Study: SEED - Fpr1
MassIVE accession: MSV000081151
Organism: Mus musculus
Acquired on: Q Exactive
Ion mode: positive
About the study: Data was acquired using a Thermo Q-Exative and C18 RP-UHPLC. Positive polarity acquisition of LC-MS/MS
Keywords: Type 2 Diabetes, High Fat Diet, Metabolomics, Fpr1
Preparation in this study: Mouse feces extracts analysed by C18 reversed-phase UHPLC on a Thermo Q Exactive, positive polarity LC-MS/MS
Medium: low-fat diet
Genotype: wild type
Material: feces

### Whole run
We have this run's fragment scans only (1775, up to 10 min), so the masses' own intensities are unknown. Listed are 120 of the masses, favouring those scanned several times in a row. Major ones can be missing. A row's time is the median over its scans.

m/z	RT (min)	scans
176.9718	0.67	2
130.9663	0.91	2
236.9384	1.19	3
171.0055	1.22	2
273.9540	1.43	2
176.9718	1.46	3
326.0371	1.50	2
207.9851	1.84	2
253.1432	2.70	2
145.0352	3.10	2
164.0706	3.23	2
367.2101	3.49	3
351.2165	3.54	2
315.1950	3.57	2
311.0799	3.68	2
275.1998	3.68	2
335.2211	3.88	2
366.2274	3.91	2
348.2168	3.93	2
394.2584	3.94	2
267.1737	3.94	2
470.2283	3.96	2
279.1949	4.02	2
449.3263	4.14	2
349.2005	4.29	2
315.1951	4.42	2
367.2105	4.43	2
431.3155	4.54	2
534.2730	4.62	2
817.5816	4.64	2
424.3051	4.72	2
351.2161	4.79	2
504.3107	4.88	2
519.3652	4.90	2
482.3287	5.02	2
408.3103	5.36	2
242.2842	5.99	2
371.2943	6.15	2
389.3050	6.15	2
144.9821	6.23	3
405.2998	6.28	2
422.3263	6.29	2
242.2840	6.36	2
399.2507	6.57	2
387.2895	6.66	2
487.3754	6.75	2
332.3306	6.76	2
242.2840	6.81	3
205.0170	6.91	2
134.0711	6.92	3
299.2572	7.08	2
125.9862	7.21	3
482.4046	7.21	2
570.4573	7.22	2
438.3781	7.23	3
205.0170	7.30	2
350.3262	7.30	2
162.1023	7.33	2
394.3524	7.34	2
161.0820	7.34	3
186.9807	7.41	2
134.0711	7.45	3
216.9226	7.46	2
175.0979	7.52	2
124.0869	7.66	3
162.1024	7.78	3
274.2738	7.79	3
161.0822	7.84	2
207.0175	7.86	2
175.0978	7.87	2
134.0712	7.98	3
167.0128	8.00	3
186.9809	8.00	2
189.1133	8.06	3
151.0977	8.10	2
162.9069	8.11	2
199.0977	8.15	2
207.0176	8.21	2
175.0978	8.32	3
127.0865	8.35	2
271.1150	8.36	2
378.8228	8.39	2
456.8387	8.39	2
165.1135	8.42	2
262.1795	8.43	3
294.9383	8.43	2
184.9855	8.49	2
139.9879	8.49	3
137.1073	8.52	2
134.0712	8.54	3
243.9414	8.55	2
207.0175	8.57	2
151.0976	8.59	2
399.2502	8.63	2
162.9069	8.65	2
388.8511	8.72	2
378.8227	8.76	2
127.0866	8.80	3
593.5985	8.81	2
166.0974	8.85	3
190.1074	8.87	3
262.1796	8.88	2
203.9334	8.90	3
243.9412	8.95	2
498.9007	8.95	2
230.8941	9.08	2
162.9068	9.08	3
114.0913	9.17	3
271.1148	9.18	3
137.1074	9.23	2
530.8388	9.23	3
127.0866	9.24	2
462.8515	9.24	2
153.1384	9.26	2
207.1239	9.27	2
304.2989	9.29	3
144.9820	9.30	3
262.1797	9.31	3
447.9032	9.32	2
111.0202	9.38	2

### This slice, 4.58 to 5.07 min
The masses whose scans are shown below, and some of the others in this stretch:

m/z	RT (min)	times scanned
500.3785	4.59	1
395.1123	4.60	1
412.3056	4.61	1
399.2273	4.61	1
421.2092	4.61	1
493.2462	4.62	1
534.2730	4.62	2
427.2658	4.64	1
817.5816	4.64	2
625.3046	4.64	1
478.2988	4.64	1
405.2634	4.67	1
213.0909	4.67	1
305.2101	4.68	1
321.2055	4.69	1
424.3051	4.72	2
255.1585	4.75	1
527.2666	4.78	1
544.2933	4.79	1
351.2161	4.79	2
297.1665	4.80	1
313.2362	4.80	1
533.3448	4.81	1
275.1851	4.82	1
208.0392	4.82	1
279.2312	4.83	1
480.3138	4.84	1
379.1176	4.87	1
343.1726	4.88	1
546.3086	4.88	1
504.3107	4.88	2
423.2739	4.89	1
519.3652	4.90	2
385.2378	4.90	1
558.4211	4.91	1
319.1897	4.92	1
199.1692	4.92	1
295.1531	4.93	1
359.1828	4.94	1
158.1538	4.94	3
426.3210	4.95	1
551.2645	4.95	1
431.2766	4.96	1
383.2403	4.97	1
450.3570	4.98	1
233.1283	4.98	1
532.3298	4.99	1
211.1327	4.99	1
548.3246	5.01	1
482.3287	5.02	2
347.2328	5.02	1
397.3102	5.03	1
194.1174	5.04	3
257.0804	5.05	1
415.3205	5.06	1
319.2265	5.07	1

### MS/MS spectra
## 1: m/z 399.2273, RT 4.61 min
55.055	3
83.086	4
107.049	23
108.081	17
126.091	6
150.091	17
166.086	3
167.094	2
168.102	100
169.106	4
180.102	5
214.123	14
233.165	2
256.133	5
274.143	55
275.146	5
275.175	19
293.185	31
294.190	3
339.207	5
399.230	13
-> Ion C23H31N2O4+, likely [M+H]+ of C23H30N2O4; structure open.
Peaks: 107.049 C7H7O+ | 108.081 C7H10N+ | 126.091 C7H12NO+ | 150.091 C9H12NO+ | 168.102 C9H14NO2+ | 180.102 C10H14NO2+ | 214.123 C14H16NO+ (C9H15NO3 lost) | 256.133 C16H18NO2+ (C7H13NO2 lost) | 274.143 C16H20NO3+ (C7H11NO lost) | 275.175 C16H23N2O2+ (C7H8O2 lost) | 293.185 C16H25N2O3+ (C7H6O lost) | 339.207 C21H27N2O2+ (C2H4O2 lost) | 399.230 C23H31N2O4+ (precursor)

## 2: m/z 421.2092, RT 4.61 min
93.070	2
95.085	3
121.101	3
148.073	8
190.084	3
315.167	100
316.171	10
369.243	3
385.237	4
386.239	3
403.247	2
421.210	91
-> Appears at about the same time as scan 1, and together they fit one molecule, C23H30N2O4, as [M+H]+ there and [M+Na]+ here. So this ion is probably C23H30N2NaO4+.
Peaks: 148.073 C7H11NNaO+ | 315.167 C16H24N2NaO3+ (C7H6O lost) | 421.210 C23H30N2NaO4+ (precursor)

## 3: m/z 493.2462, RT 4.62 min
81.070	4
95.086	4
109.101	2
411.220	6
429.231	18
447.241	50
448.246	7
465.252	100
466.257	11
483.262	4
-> Precursor loses CO to 465.252, CH2O2 to 447.241, CH2O2 + H2O to 429.231. Tentative formulas, best first: C23H41O9S+ 0.26; C26H38ClN2O5+ 0.10. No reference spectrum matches.

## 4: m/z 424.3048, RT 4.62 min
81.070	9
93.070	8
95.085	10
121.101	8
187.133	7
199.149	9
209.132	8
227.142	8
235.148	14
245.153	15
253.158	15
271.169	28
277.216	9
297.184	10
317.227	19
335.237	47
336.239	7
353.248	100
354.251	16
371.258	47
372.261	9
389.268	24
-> Tentatively 7-Ketodeoxycholic acid, CC(CCC(=O)O)C1CCC2C3C(=O)CC4CC(O)CCC4(C)C3CC(O)C12C (C24H38O5, [M+NH4]+). Likely class: Steroids and steroid derivatives.
Peaks: 81.070 C6H9+ | 93.070 C7H9+ | 95.085 C7H11+ | 121.101 C9H13+ | 187.133 C10H19O3+ | 199.149 C15H19+ | 209.132 C16H17+ | 227.142 C16H19O+ | 277.216 C18H29O2+ (C6H13NO3 lost) | 335.237 C24H31O+ | 353.248 C24H33O2+ | 371.258 C24H35O3+ (2 H2O + NH3 lost) | 389.268 C24H37O4+ (H2O + NH3 lost)
Chance of each structure for C24H38O5 [M+NH4]+: 7-Ketodeoxycholic acid, CC(CCC(=O)O)C1CCC2C3C(=O)CC4CC(O)CCC4(C)C3CC(O)C12C (0.65) | none of these (0.35)

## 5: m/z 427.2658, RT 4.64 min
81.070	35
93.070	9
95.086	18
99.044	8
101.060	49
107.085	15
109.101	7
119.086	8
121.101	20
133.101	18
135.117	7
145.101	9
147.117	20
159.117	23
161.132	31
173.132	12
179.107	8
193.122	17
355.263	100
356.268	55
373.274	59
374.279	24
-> By mass alone: 173.132 C13H17+, 161.132 C12H17+, 159.117 C12H15+, 147.117 C11H15+, 145.101 C11H13+, 135.117 C10H15+, 133.101 C10H13+, 121.101 C9H13+, 119.086 C9H11+, 109.101 C8H13+, 107.085 C8H11+, 101.060 C5H9O2+, 99.044 C5H7O2+, 95.086 C7H11+, 93.070 C7H9+, 81.070 C6H9+. No confident formula. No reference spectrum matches.

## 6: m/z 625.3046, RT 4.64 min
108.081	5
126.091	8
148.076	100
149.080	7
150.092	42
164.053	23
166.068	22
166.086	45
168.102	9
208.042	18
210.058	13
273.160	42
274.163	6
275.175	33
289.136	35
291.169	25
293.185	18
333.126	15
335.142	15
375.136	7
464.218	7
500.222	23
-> Ion C33H45N4O6S+, likely [M+H]+ of C33H44N4O6S; structure open. Likely class: Tetrapyrroles and derivatives.
Peaks: 108.081 C7H10N+ | 126.091 C7H12NO+ | 148.076 C9H10NO+ | 150.092 C9H12NO+ | 164.053 C9H10NS+ | 166.068 C9H12NS+ | 166.086 C9H12NO2+ | 168.102 C9H14NO2+ | 208.042 C10H10NO2S+ | 210.058 C10H12NO2S+ | 273.160 C16H21N2O2+ | 275.175 C16H23N2O2+ | 289.136 C16H21N2OS+ | 291.169 C16H23N2O3+ | 333.126 C17H21N2O3S+ | 464.218 C26H30N3O5+ (C7H15NOS lost) | 500.222 C26H34N3O5S+ (C7H11NO lost)

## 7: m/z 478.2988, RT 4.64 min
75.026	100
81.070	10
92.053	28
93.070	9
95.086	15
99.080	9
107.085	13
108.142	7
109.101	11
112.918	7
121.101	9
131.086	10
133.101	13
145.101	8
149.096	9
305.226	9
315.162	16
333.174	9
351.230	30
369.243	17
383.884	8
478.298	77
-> Best ion formula, uncertain: C27H44NO4S+.
Peaks: 75.026 C3H7S+ | 81.070 C6H9+ | 92.053 C3H10NS+ | 93.070 C7H9+ | 95.086 C7H11+ | 99.080 C6H11O+ | 107.085 C8H11+ | 109.101 C8H13+ | 121.101 C9H13+ | 131.086 C10H11+ | 133.101 C10H13+ | 145.101 C11H13+ | 149.096 C10H13O+ | 315.162 C16H27O4S+ (C11H17N lost) | 369.243 C24H33O3+ | 478.298 C27H44NO4S+ (precursor)

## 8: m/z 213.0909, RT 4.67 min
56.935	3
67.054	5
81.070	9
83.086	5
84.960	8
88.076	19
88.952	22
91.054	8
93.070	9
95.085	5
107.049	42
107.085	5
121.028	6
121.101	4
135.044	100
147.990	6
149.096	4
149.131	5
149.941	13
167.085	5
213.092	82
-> Ion C14H13O2+, likely [M+H]+ of C14H12O2; structure open.
Peaks: 67.054 C5H7+ (C9H6O2 lost) | 81.070 C6H9+ (C8H4O2 lost) | 91.054 C7H7+ (C7H6O2 lost) | 93.070 C7H9+ (C7H4O2 lost) | 107.049 C7H7O+ (C7H6O lost) | 121.028 C7H5O2+ (C7H8 lost) | 135.044 C8H7O2+ (C6H6 lost) | 167.085 C13H11+ (CH2O2 lost) | 213.092 C14H13O2+ (precursor)
Chance of each structure for C14H12O2 [M+H]+: Pinosylvin, Oc1cc(O)cc(C=Cc2ccccc2)c1 (0.11) | 4-[(E)-2-phenylethenyl]benzene-1,2-diol, Oc1ccc(C=Cc2ccccc2)cc1O (0.05) | 2-phenyl-2,3-dihydro-1-benzofuran-5-ol, Oc1ccc2c(c1)CC(c1ccccc1)O2 (0.04) | none of these (0.80)

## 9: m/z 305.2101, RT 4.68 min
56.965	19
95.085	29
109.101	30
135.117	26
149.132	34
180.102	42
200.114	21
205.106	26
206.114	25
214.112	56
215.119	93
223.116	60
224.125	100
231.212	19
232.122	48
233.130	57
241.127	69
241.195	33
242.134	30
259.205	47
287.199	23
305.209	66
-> Precursor loses H2O to 287.199, CH2O2 to 259.205, CH2O2 + H2O to 241.195. By mass alone: 149.132 C11H17+, 135.117 C10H15+, 109.101 C8H13+, 95.085 C7H11+. No confident formula. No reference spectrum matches.

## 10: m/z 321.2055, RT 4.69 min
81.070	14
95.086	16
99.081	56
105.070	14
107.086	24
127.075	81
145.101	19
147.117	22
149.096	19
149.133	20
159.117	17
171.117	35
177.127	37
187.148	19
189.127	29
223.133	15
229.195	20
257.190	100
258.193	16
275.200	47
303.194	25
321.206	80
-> Ion formula C19H29O4+; adduct and structure open.
Peaks: 81.070 C6H9+ | 95.086 C7H11+ | 99.081 C6H11O+ | 105.070 C8H9+ | 107.086 C8H11+ | 127.075 C7H11O2+ (C12H18O2 lost) | 145.101 C11H13+ (C8H16O4 lost) | 147.117 C11H15+ (C8H14O4 lost) | 149.096 C10H13O+ (C9H16O3 lost) | 149.133 C11H17+ (C8H12O4 lost) | 159.117 C12H15+ (C7H14O4 lost) | 171.117 C13H15+ (C6H14O4 lost) | 177.127 C12H17O+ (C7H12O3 lost) | 187.148 C14H19+ (C5H10O4 lost) | 189.127 C13H17O+ (C6H12O3 lost) | 223.133 C13H19O3+ (C6H10O lost) | 229.195 C17H25+ (C2H4O4 lost) | 257.190 C18H25O+ (CH2O2 + H2O lost) | 275.200 C18H27O2+ (CH2O2 lost) | 321.206 C19H29O4+ (precursor)

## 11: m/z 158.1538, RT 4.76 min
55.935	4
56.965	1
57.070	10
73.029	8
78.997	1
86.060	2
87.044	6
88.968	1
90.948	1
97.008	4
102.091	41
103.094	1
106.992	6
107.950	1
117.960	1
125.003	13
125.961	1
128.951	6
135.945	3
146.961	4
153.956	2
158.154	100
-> Ion C9H20NO+, likely [M+H]+ of C9H19NO; structure open.
Peaks: 57.070 C4H9+ (C5H11NO lost) | 86.060 C4H8NO+ (C5H12 lost) | 102.091 C5H12NO+ (C4H8 lost) | 158.154 C9H20NO+ (precursor)
Chance of each structure for C9H19NO [M+H]+: 3-methyl-N-(2-methylpropyl)butanamide, CC(C)CNC(=O)CC(C)C (0.06) | N-(2-methylpropyl)pentanamide, CCCCC(=O)NCC(C)C (0.06) | N,N-dibutylformamide, CCCCN(C=O)CCCC (0.05) | none of these (0.83)

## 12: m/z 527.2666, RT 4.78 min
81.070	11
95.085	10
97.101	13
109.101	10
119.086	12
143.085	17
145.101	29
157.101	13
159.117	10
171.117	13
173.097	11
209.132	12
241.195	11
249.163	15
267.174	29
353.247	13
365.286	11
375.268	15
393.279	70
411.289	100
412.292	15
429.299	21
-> Ion C27H43O8S+, likely [M+H]+ of C27H42O8S; structure open. Likely class: Steroids and steroid derivatives.
Peaks: 81.070 C6H9+ | 95.085 C7H11+ | 97.101 C7H13+ | 109.101 C8H13+ | 119.086 C9H11+ | 143.085 C11H11+ | 145.101 C11H13+ | 157.101 C12H13+ | 159.117 C12H15+ | 171.117 C13H15+ | 173.097 C12H13O+ | 209.132 C16H17+ | 241.195 C18H25+ | 249.163 C19H21+ | 267.174 C19H23O+ | 353.247 C24H33O2+ | 365.286 C23H41OS+ (C4H2O7 lost) | 429.299 C27H41O4+ (H2O4S lost)

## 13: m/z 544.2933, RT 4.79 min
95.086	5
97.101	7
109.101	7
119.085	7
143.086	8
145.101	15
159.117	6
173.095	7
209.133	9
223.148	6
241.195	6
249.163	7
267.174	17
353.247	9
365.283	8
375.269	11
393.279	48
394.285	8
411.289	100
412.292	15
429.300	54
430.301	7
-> Elutes with scan 12, and together they fit one molecule, C27H42O8S, as [M+H]+ there and [M+NH4]+ here. That would make the ion C27H46NO8S+.

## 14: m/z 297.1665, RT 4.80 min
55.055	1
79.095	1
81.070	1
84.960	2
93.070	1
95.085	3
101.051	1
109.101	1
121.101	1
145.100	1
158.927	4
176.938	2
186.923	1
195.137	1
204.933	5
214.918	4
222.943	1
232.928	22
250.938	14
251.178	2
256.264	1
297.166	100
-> Ion formula C14H26NaO5+; adduct and structure open. Another ion of the same compound would help confirm this.

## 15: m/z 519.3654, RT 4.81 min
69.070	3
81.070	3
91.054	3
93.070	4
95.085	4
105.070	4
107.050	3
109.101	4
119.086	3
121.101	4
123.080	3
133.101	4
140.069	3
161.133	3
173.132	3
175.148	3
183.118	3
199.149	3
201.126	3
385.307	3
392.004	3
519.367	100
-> Best ion formula, uncertain: C29H52NaO6+. A better scan would help confirm this.
Peaks: 69.070 C5H9+ | 81.070 C6H9+ | 91.054 C7H7+ | 93.070 C7H9+ | 95.085 C7H11+ | 105.070 C8H9+ | 107.050 C7H7O+ | 109.101 C8H13+ | 119.086 C9H11+ | 121.101 C9H13+ | 123.080 C8H11O+ | 133.101 C10H13+ | 161.133 C12H17+ | 173.132 C13H17+ | 175.148 C13H19+ | 183.118 C14H15+ | 201.126 C14H17O+ | 385.307 C24H42NaO2+ (C5H10O4 lost) | 519.367 C29H52NaO6+ (precursor)

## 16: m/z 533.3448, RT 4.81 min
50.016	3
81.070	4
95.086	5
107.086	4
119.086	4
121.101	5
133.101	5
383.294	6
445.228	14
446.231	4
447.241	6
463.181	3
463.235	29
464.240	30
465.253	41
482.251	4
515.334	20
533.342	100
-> Best ion formula, uncertain: C29H50NaO7+. A better scan would help confirm this.

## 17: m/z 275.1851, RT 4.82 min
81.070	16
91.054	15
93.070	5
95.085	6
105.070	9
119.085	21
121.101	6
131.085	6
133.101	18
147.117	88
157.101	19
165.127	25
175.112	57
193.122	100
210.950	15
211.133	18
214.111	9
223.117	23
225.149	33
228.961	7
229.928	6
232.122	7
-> Ion C14H27O5+, likely [M+H]+ of C14H26O5; structure open. Likely class: Fatty Acyls.
Peaks: 81.070 C6H9+ (C8H18O5 lost) | 91.054 C7H7+ | 93.070 C7H9+ | 95.085 C7H11+ (C7H16O5 lost) | 105.070 C8H9+ | 119.085 C9H11+ | 121.101 C9H13+ | 131.085 C10H11+ | 133.101 C10H13+ | 147.117 C11H15+ | 157.101 C12H13+ | 165.127 C11H17O+ | 175.112 C12H15O+ | 193.122 C12H17O2+ | 211.133 C12H19O3+ | 225.149 C13H21O3+
Chance of each structure for C14H26O5 [M+H]+: dimethyl 3-hydroxydodecanedioate, COC(=O)CCCCCCCCC(O)CC(=O)OC (0.18) | none of these (0.82)

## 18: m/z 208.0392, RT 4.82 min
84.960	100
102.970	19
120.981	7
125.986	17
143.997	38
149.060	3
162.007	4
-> Likely calcium adduct ion: CaC7H10N3O2+.

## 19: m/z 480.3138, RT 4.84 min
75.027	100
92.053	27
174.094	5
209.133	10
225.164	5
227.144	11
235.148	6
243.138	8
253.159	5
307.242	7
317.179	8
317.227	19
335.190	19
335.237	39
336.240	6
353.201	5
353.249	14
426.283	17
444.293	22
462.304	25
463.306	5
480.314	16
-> Tentatively CSCCNC(=O)CCC(C)C1CCC2C3C(=O)CC4CC(O)CCC4(C)C3CC(O)C12C or a related isomer (C27H45NO4S, [M+H]+). Likely class: Steroids and steroid derivatives.
Peaks: 75.027 C3H7S+ | 92.053 C3H10NS+ | 174.094 C8H16NOS+ | 209.133 C16H17+ | 225.164 C17H21+ | 227.144 C16H19O+ | 235.148 C18H19+ | 243.138 C16H19O2+ | 253.159 C18H21O+ | 317.227 C24H29+ | 335.237 C24H31O+ | 426.283 C27H40NOS+ (3 H2O lost) | 444.293 C27H42NO2S+ (2 H2O lost) | 462.304 C27H44NO3S+ (H2O lost) | 480.314 C27H46NO4S+ (precursor)
Chance of each structure for C27H45NO4S [M+H]+: CSCCNC(=O)CCC(C)C1CCC2C3C(=O)CC4CC(O)CCC4(C)C3CC(O)C12C (0.32) | none of these (0.68)

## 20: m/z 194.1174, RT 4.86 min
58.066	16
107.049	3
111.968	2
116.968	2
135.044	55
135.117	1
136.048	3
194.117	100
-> Tentatively (4-carboxyphenyl)methyl-trimethylazanium, C[N+](C)(C)Cc1ccc(C(=O)O)cc1 (C11H16NO2, [M]+).
Peaks: 58.066 C3H8N+ (C8H8O2 lost) | 107.049 C7H7O+ (C4H9NO lost) | 135.044 C8H7O2+ (C3H9N lost) | 194.117 C11H16NO2+ (precursor)
Chance of each structure for C11H16NO2 [M]+: (4-carboxyphenyl)methyl-trimethylazanium, C[N+](C)(C)Cc1ccc(C(=O)O)cc1 (0.58) | (3-carboxyphenyl)methyl-trimethylazanium, C[N+](C)(C)Cc1cccc(C(=O)O)c1 (0.06) | none of these (0.36)

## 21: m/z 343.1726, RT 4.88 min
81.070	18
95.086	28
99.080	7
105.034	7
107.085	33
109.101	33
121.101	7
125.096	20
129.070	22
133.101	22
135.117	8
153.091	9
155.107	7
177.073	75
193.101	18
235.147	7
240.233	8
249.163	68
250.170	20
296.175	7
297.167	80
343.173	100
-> Ion formula C15H28NaO7+; adduct and structure open. Another ion of the same compound would help confirm this.
Peaks: 81.070 C6H9+ | 95.086 C7H11+ | 99.080 C6H11O+ | 105.034 C7H5O+ | 107.085 C8H11+ | 109.101 C8H13+ | 121.101 C9H13+ | 125.096 C8H13O+ | 129.070 C10H9+ | 133.101 C10H13+ | 135.117 C10H15+ | 153.091 C9H13O2+ | 155.107 C9H15O2+ (C6H13NaO5 lost) | 297.167 C14H26NaO5+ (CH2O2 lost) | 343.173 C15H28NaO7+ (precursor)

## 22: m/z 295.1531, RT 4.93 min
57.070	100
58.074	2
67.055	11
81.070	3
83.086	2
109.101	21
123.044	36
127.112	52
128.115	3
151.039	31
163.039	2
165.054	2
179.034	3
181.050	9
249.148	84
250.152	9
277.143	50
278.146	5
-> Ion C16H23O5+, likely [M+H]+ of C16H22O5; structure open. Likely class: Organooxygen compounds.
Peaks: 57.070 C4H9+ | 67.055 C5H7+ | 109.101 C8H13+ (C8H10O5 lost) | 123.044 C7H7O2+ (C9H16O3 lost) | 127.112 C8H15O+ (C8H8O4 lost) | 151.039 C8H7O3+ (C8H16O2 lost) | 181.050 C9H9O4+ (C7H14O lost) | 249.148 C15H21O3+ (CH2O2 lost) | 277.143 C16H21O4+ (H2O lost)

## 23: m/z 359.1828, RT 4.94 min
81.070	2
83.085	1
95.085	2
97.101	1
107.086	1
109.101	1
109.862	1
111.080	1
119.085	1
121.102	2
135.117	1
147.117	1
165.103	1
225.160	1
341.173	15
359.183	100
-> Ion C19H28NaO5+, likely [M+Na]+ of C19H28O5; structure open.
Peaks: 81.070 C6H9+ | 83.085 C6H11+ | 95.085 C7H11+ | 97.101 C7H13+ | 107.086 C8H11+ | 109.101 C8H13+ | 111.080 C7H11O+ | 119.085 C9H11+ | 121.102 C9H13+ | 135.117 C10H15+ | 147.117 C11H15+ | 341.173 C19H26NaO4+ (H2O lost) | 359.183 C19H28NaO5+ (precursor)

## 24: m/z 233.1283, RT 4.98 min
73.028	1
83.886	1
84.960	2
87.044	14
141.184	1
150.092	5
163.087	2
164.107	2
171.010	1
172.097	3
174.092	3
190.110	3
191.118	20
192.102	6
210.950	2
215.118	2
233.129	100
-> Best ion formula, uncertain: C13H17N2O2+.
Peaks: 73.028 C3H5O2+ (C10H12N2 lost) | 87.044 C4H7O2+ (C9H10N2 lost) | 150.092 C9H12NO+ (C4H5NO lost) | 163.087 C9H11N2O+ (C4H6O lost) | 164.107 C10H14NO+ (C3H3NO lost) | 174.092 C11H12NO+ (C2H5NO lost) | 190.110 C11H14N2O+• | 191.118 C11H15N2O+ (C2H2O lost) | 192.102 C11H14NO2+ (C2H3N lost) | 215.118 C13H15N2O+ (H2O lost) | 233.129 C13H17N2O2+ (precursor)

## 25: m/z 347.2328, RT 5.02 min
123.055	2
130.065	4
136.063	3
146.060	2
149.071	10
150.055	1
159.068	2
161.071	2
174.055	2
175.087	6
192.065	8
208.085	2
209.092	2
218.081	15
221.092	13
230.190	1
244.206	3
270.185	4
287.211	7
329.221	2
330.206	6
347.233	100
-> Ion C20H31N2O3+, likely [M+H]+ of C20H30N2O3; structure open.
Peaks: 123.055 C6H7N2O+ | 130.065 C9H8N+ | 136.063 C7H8N2O+• | 146.060 C9H8NO+ | 149.071 C8H9N2O+ (C12H22O2 lost) | 150.055 C8H8NO2+ (C12H23NO lost) | 159.068 C10H9NO+• | 161.071 C9H9N2O+ (C11H22O2 lost) | 174.055 C10H8NO2+ (C10H23NO lost) | 175.087 C10H11N2O+ (C10H20O2 lost) | 192.065 C10H10NO3+ (C10H21N lost) | 208.085 C10H12N2O3+• | 209.092 C10H13N2O3+ (C10H18 lost) | 218.081 C12H12NO3+ (C8H19N lost) | 221.092 C11H13N2O3+ (C9H18 lost) | 230.190 C16H24N+ (C4H7NO3 lost) | 244.206 C17H26N+ (C3H5NO3 lost) | 270.185 C18H24NO+ (C2H7NO2 lost) | 287.211 C18H27N2O+ (C2H4O2 lost) | 330.206 C20H28NO3+ (NH3 lost) | 347.233 C20H31N2O3+ (precursor)

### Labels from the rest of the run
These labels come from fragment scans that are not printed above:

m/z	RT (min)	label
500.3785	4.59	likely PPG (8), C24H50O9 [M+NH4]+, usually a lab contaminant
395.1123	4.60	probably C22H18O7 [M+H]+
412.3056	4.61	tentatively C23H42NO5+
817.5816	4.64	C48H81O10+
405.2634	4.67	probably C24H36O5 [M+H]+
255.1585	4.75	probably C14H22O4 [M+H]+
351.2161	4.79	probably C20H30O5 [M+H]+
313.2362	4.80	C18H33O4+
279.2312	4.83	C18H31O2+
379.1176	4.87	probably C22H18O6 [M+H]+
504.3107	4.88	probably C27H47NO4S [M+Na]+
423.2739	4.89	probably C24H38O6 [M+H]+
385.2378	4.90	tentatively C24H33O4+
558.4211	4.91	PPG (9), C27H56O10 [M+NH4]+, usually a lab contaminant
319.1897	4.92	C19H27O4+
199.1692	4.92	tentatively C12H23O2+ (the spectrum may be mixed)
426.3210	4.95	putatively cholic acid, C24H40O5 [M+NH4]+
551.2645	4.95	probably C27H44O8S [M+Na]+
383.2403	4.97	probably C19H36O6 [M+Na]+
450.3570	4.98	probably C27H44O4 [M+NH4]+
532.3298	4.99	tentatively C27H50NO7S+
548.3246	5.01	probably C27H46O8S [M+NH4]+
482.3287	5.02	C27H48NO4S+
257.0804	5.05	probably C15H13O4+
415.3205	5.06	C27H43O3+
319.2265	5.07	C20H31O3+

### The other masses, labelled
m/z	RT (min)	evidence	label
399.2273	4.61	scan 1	probably C23H30N2O4 [M+H]+
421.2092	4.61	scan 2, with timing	probably [M+Na]+ of the molecule that gives 399.2273 (C23H30N2O4)
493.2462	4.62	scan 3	unknown
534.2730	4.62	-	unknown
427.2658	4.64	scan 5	unknown
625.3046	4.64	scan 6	probably C33H44N4O6S [M+H]+
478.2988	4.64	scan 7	tentatively C27H44NO4S+
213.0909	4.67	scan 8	probably C14H12O2 [M+H]+
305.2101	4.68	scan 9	unknown
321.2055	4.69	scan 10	C19H29O4+
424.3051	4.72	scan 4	tentatively 7-Ketodeoxycholic acid, C24H38O5 [M+NH4]+
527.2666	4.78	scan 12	probably C27H42O8S [M+H]+
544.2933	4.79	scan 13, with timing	probably [M+NH4]+ of the molecule that gives 527.2666 (C27H42O8S)
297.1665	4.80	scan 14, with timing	probably [M+Na]+ of the molecule that gives 275.1851 (C14H26O5)
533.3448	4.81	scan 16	tentatively C29H50NaO7+
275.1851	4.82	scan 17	probably C14H26O5 [M+H]+
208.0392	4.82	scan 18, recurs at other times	probably a calcium adduct ion (perhaps background, or a peak's tail)
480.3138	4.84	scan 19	tentatively CSCCNC(=O)CCC(C)C1CCC2C3C(=O)CC4CC(O)CCC4(C)C3CC(O)C12C or an isomer, C27H45NO4S [M+H]+
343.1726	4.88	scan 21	probably C15H28NaO7+
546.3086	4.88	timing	probably [M+NH4]+ of the molecule that gives 551.2645 (C27H44O8S)
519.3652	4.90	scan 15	tentatively C29H52NaO6+
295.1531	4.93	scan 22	probably C16H22O5 [M+H]+
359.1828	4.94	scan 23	probably C19H28O5 [M+Na]+
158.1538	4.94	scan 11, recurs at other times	probably C9H19NO [M+H]+ (perhaps background, or a peak's tail)
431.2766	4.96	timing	probably [M+Na]+ of the molecule that gives 426.3210 (putatively cholic acid)
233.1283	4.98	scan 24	tentatively C13H17N2O2+
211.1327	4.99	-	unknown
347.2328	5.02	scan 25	probably C20H30N2O3 [M+H]+
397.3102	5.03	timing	probably [M+H-2H2O]+ of the molecule that gives 450.3570 (C27H44O4)
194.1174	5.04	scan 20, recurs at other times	tentatively (4-carboxyphenyl)methyl-trimethylazanium, C11H16NO2 [M]+, usually a lab contaminant (perhaps background, or a peak's tail)

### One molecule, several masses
- At 4.61 min, 2 masses probably come from one molecule, C23H30N2O4: 399.2273 [M+H]+ and 421.2092 [M+Na]+.
- At 4.78 min, 2 masses probably come from one molecule, C27H42O8S: 527.2666 [M+H]+ and 544.2933 [M+NH4]+.
- At 4.82 min, 2 masses probably come from one molecule, C14H26O5: 275.1851 [M+H]+ and 297.1665 [M+Na]+.
- At 4.95 min, 2 masses probably come from one molecule, putatively cholic acid (C24H40O5): 426.3210 [M+NH4]+ and 431.2766 [M+Na]+.
- At 4.95 min, 2 masses probably come from one molecule, C27H44O8S: 551.2645 [M+Na]+ and 546.3086 [M+NH4]+.
- At 4.98 min, 2 masses probably come from one molecule, C27H44O4: 450.3570 [M+NH4]+ and 397.3102 [M+H-2H2O]+.